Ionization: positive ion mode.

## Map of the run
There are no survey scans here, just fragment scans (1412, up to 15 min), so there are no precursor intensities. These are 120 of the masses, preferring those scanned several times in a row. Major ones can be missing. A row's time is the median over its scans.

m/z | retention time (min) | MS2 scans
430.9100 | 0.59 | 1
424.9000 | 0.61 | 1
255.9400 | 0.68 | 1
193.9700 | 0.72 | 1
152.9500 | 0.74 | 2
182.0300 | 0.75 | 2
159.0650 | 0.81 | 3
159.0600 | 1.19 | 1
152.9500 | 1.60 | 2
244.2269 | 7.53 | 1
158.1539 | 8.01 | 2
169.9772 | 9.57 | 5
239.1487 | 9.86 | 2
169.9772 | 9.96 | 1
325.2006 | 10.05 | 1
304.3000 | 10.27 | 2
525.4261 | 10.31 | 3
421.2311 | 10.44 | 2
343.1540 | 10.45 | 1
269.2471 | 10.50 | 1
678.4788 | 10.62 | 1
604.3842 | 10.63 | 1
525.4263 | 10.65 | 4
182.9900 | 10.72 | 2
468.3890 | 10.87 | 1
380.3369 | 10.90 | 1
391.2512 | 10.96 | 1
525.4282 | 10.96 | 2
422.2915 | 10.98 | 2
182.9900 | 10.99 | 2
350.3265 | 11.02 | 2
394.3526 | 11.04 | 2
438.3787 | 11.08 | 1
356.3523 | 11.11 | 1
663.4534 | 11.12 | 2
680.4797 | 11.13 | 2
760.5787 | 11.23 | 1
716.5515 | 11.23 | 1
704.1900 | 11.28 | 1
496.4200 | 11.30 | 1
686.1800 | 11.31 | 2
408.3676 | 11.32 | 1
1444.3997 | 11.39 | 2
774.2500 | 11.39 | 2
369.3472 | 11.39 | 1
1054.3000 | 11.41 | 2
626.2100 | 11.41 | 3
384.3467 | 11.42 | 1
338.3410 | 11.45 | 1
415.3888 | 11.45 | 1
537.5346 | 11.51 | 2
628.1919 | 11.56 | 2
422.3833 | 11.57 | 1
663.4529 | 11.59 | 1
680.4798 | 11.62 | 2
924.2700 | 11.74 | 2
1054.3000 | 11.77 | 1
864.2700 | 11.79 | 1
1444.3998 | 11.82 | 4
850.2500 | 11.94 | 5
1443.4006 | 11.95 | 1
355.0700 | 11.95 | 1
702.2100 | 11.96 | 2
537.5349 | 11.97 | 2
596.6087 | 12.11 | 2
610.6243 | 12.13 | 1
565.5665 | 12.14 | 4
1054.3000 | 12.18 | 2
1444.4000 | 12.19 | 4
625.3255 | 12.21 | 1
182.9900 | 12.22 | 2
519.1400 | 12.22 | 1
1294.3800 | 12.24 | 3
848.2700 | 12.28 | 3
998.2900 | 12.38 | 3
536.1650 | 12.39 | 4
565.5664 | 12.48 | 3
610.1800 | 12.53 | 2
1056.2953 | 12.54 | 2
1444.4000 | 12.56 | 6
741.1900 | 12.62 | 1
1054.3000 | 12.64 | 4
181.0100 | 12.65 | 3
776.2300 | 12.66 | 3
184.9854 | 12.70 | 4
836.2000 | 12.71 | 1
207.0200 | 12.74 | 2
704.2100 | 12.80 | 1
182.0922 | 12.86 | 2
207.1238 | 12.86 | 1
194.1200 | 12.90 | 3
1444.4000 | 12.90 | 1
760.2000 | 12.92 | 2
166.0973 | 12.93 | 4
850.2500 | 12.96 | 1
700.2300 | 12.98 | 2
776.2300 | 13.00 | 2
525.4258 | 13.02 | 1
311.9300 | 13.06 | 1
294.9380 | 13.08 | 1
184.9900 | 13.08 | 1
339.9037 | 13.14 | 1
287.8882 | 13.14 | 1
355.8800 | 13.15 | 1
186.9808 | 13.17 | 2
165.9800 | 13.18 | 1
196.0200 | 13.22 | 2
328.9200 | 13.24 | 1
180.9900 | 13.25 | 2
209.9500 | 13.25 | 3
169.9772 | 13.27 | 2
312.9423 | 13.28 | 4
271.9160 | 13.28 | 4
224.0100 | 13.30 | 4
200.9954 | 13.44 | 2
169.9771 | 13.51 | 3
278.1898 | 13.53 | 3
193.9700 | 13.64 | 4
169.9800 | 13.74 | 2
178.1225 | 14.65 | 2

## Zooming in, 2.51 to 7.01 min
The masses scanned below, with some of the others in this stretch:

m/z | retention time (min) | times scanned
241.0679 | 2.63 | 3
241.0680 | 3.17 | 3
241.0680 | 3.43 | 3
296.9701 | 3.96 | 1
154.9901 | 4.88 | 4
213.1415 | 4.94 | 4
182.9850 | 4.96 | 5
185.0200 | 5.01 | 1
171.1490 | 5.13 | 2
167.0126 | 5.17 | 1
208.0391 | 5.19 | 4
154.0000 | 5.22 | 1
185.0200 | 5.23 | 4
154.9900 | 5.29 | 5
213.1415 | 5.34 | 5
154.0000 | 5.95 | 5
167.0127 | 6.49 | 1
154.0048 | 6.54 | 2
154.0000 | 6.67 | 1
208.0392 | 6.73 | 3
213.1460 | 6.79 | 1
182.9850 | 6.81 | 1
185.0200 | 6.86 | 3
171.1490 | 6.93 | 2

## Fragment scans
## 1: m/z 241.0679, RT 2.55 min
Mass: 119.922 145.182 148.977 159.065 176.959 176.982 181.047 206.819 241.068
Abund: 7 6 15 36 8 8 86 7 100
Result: [M+Na]+ of C9H14O6: triacetin, CC(=O)OCC(COC(C)=O)OC(C)=O, or an isomer much like it. Class: Glycerolipids.
Ranked candidates for C9H14O6 [M+Na]+: triacetin, CC(=O)OCC(COC(C)=O)OC(C)=O: 0.43; other: 0.57
Peak formulas, by exact mass: m/z 159.065 C7H11O4+ (C2H3NaO2 lost); m/z 181.047 C7H10NaO4+ (C2H4O2 lost); m/z 241.068 C9H14NaO6+ (precursor)

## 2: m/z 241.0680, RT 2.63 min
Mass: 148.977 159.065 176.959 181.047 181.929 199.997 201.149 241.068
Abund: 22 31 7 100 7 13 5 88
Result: [M+Na]+ of C9H14O6: triacetin, CC(=O)OCC(COC(C)=O)OC(C)=O, or an isomer much like it.
Ranked candidates for C9H14O6 [M+Na]+: triacetin, CC(=O)OCC(COC(C)=O)OC(C)=O: 0.44; other: 0.56
Peak formulas, by exact mass: m/z 159.065 C7H11O4+ (C2H3NaO2 lost); m/z 181.047 C7H10NaO4+ (C2H4O2 lost); m/z 241.068 C9H14NaO6+ (precursor)

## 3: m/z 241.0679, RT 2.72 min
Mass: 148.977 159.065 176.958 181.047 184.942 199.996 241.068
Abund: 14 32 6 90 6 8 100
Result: [M+Na]+ of C9H14O6: triacetin, CC(=O)OCC(COC(C)=O)OC(C)=O, or an isomer much like it. Class: Glycerolipids.
Ranked candidates for C9H14O6 [M+Na]+: triacetin, CC(=O)OCC(COC(C)=O)OC(C)=O: 0.44; other: 0.56
Peak formulas, by exact mass: m/z 159.065 C7H11O4+ (C2H3NaO2 lost); m/z 181.047 C7H10NaO4+ (C2H4O2 lost); m/z 241.068 C9H14NaO6+ (precursor)

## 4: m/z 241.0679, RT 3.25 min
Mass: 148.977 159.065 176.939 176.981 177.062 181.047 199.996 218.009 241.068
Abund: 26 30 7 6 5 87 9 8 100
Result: [M+Na]+ of C9H14O6: triacetin, CC(=O)OCC(COC(C)=O)OC(C)=O, or an isomer much like it. Class: Glycerolipids.
Ranked candidates for C9H14O6 [M+Na]+: triacetin, CC(=O)OCC(COC(C)=O)OC(C)=O: 0.44; other: 0.56
Peak formulas, by exact mass: m/z 159.065 C7H11O4+ (C2H3NaO2 lost); m/z 181.047 C7H10NaO4+ (C2H4O2 lost); m/z 241.068 C9H14NaO6+ (precursor)

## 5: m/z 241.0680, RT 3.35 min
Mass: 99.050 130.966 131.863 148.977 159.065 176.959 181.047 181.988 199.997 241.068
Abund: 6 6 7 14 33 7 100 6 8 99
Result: [M+Na]+ of C9H14O6: triacetin, CC(=O)OCC(COC(C)=O)OC(C)=O, or an isomer much like it. Class: Glycerolipids.
Ranked candidates for C9H14O6 [M+Na]+: triacetin, CC(=O)OCC(COC(C)=O)OC(C)=O: 0.44; other: 0.56
Peak formulas, by exact mass: m/z 159.065 C7H11O4+ (C2H3NaO2 lost); m/z 181.047 C7H10NaO4+ (C2H4O2 lost); m/z 241.068 C9H14NaO6+ (precursor)

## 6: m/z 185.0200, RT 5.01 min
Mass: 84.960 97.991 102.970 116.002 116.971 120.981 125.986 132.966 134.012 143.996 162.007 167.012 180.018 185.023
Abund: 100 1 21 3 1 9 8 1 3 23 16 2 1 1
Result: Likely inorganic or metal-containing ion.

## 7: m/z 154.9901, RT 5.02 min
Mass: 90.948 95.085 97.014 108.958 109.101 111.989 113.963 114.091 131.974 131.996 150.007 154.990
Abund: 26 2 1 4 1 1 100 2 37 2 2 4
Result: Likely inorganic or metal-containing ion.

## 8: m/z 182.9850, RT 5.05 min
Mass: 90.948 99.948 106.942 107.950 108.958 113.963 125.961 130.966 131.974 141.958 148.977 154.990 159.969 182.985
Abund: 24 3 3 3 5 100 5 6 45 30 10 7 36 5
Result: Likely iron adduct ion: FeC5H7N2O2+.

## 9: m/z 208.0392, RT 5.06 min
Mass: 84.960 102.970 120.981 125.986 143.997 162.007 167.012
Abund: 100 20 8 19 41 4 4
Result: Likely calcium adduct ion: CaC7H10N3O2+.

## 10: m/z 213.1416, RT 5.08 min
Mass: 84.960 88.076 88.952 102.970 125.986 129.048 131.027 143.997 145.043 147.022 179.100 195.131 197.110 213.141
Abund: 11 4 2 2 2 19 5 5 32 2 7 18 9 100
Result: Mass differences fit H2O to 195.131. Formula: undetermined. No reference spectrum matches.

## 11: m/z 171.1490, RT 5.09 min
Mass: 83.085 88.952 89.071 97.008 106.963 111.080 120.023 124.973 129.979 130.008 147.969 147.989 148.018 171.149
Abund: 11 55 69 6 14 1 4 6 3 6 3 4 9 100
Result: C9H19N2O+; most likely C9H18N2O as [M+H]+. No structure assigned.
Peak formulas, by exact mass: m/z 83.085 C6H11+ (C3H8N2O lost); m/z 89.071 C3H9N2O+ (C6H10 lost); m/z 171.149 C9H19N2O+ (precursor)

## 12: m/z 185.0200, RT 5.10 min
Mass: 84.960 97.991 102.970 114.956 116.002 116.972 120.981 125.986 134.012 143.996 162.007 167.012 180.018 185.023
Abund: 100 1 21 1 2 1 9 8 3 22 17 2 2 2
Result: Likely inorganic or metal-containing ion.

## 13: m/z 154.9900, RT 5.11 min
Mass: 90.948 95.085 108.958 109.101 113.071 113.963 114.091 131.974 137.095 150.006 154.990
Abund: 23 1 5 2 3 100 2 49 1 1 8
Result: Likely inorganic or metal-containing ion.

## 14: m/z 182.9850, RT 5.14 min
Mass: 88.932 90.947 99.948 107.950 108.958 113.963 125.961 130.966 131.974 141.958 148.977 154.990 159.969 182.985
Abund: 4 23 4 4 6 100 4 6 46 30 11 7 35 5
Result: Likely iron adduct ion: FeC5H7N2O2+.

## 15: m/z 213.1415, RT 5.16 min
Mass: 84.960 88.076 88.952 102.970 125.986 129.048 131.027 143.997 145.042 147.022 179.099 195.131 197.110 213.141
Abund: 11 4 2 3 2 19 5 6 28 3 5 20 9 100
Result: Mass differences fit H2O to 195.131. Formula: undetermined. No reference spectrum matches.

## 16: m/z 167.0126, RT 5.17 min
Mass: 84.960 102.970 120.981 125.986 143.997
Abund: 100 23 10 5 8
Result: Likely inorganic or metal-containing ion.

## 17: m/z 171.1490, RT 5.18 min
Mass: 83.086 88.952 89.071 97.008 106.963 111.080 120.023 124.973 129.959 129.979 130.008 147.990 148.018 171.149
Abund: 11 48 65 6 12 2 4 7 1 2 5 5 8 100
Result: C9H19N2O+; most likely C9H18N2O as [M+H]+. No structure assigned.
Peak formulas, by exact mass: m/z 83.086 C6H11+ (C3H8N2O lost); m/z 89.071 C3H9N2O+ (C6H10 lost); m/z 171.149 C9H19N2O+ (precursor)

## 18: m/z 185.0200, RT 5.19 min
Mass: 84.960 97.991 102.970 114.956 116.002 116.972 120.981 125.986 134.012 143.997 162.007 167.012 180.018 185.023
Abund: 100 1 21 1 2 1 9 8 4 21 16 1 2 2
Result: Likely inorganic or metal-containing ion.

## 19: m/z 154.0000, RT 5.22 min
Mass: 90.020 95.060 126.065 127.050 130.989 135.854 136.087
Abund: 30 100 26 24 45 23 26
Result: Formula: undetermined. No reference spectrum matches.

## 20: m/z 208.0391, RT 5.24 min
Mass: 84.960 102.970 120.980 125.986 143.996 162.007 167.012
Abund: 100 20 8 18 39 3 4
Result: Likely calcium adduct ion: CaC7H10N3O2+.

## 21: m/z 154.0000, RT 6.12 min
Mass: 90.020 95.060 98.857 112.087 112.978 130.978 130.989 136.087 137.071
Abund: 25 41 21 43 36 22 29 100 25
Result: Formula: undetermined. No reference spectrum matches.

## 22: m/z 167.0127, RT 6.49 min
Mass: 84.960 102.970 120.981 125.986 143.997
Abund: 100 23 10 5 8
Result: Likely inorganic or metal-containing ion.

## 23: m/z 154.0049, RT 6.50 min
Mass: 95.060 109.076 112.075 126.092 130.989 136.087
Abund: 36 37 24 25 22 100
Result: Formula: undetermined. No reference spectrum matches.

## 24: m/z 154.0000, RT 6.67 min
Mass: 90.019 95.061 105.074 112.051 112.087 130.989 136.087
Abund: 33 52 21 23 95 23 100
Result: Formula: undetermined. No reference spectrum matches.

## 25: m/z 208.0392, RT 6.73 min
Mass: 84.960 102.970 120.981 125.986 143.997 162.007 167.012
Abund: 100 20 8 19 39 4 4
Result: Likely calcium adduct ion: CaC7H10N3O2+.

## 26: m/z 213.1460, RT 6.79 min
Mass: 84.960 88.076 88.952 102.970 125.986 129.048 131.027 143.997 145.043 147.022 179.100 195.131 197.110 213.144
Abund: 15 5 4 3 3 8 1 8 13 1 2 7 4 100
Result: Tentative composition C10H22NaO3+. This ion alone may not settle the call.

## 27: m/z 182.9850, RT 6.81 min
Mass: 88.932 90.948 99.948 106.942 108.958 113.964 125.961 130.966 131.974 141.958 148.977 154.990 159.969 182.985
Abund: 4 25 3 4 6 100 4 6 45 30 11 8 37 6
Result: Likely iron adduct ion: FeC5H7N2O2+.

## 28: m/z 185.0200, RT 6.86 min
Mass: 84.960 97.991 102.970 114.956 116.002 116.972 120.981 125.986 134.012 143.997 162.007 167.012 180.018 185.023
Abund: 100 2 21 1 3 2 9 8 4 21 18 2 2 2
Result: Likely inorganic or metal-containing ion.

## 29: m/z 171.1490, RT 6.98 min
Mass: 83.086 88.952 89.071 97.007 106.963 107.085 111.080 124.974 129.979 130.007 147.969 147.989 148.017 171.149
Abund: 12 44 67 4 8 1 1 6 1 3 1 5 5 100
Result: C9H19N2O+; most likely C9H18N2O as [M+H]+. No structure assigned.
Peak formulas, by exact mass: m/z 83.086 C6H11+ (C3H8N2O lost); m/z 89.071 C3H9N2O+ (C6H10 lost); m/z 171.149 C9H19N2O+ (precursor)

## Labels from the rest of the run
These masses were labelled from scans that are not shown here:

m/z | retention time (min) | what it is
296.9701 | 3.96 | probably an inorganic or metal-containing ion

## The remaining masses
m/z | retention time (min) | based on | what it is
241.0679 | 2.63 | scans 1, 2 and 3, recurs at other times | triacetin or an isomer, C9H14O6 [M+Na]+ (perhaps background, or a peak's tail)
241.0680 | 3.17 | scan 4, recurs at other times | triacetin or an isomer, C9H14O6 [M+Na]+ (perhaps background, or a peak's tail)
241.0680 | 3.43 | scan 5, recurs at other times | triacetin or an isomer, C9H14O6 [M+Na]+ (perhaps background, or a peak's tail)
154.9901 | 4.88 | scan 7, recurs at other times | probably an inorganic or metal-containing ion (perhaps background, or a peak's tail)
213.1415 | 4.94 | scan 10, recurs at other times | unlabelled (perhaps background, or a peak's tail)
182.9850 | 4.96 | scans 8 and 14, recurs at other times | probably an iron adduct ion (perhaps background, or a peak's tail)
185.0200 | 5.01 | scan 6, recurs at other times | probably an inorganic or metal-containing ion (perhaps background, or a peak's tail)
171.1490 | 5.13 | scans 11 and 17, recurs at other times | probably C9H18N2O [M+H]+ (perhaps background, or a peak's tail)
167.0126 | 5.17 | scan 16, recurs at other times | probably an inorganic or metal-containing ion (perhaps background, or a peak's tail)
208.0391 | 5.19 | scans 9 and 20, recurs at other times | probably a calcium adduct ion (perhaps background, or a peak's tail)
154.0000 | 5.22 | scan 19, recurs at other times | unlabelled (perhaps background, or a peak's tail)
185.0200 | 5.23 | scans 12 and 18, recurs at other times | probably an inorganic or metal-containing ion (perhaps background, or a peak's tail)
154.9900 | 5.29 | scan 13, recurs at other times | probably an inorganic or metal-containing ion (perhaps background, or a peak's tail)
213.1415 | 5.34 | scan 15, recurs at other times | unlabelled (perhaps background, or a peak's tail)
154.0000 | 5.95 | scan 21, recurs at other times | unlabelled (perhaps background, or a peak's tail)
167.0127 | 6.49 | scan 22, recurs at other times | probably an inorganic or metal-containing ion (perhaps background, or a peak's tail)
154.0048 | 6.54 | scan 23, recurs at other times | unlabelled (perhaps background, or a peak's tail)
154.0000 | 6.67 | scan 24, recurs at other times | unlabelled (perhaps background, or a peak's tail)
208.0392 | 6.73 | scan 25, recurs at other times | probably a calcium adduct ion (perhaps background, or a peak's tail)
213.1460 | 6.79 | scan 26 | tentatively C10H22NaO3+
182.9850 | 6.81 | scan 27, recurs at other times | probably an iron adduct ion (perhaps background, or a peak's tail)
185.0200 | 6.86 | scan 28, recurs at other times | probably an inorganic or metal-containing ion (perhaps background, or a peak's tail)
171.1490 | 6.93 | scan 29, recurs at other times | probably C9H18N2O [M+H]+ (perhaps background, or a peak's tail)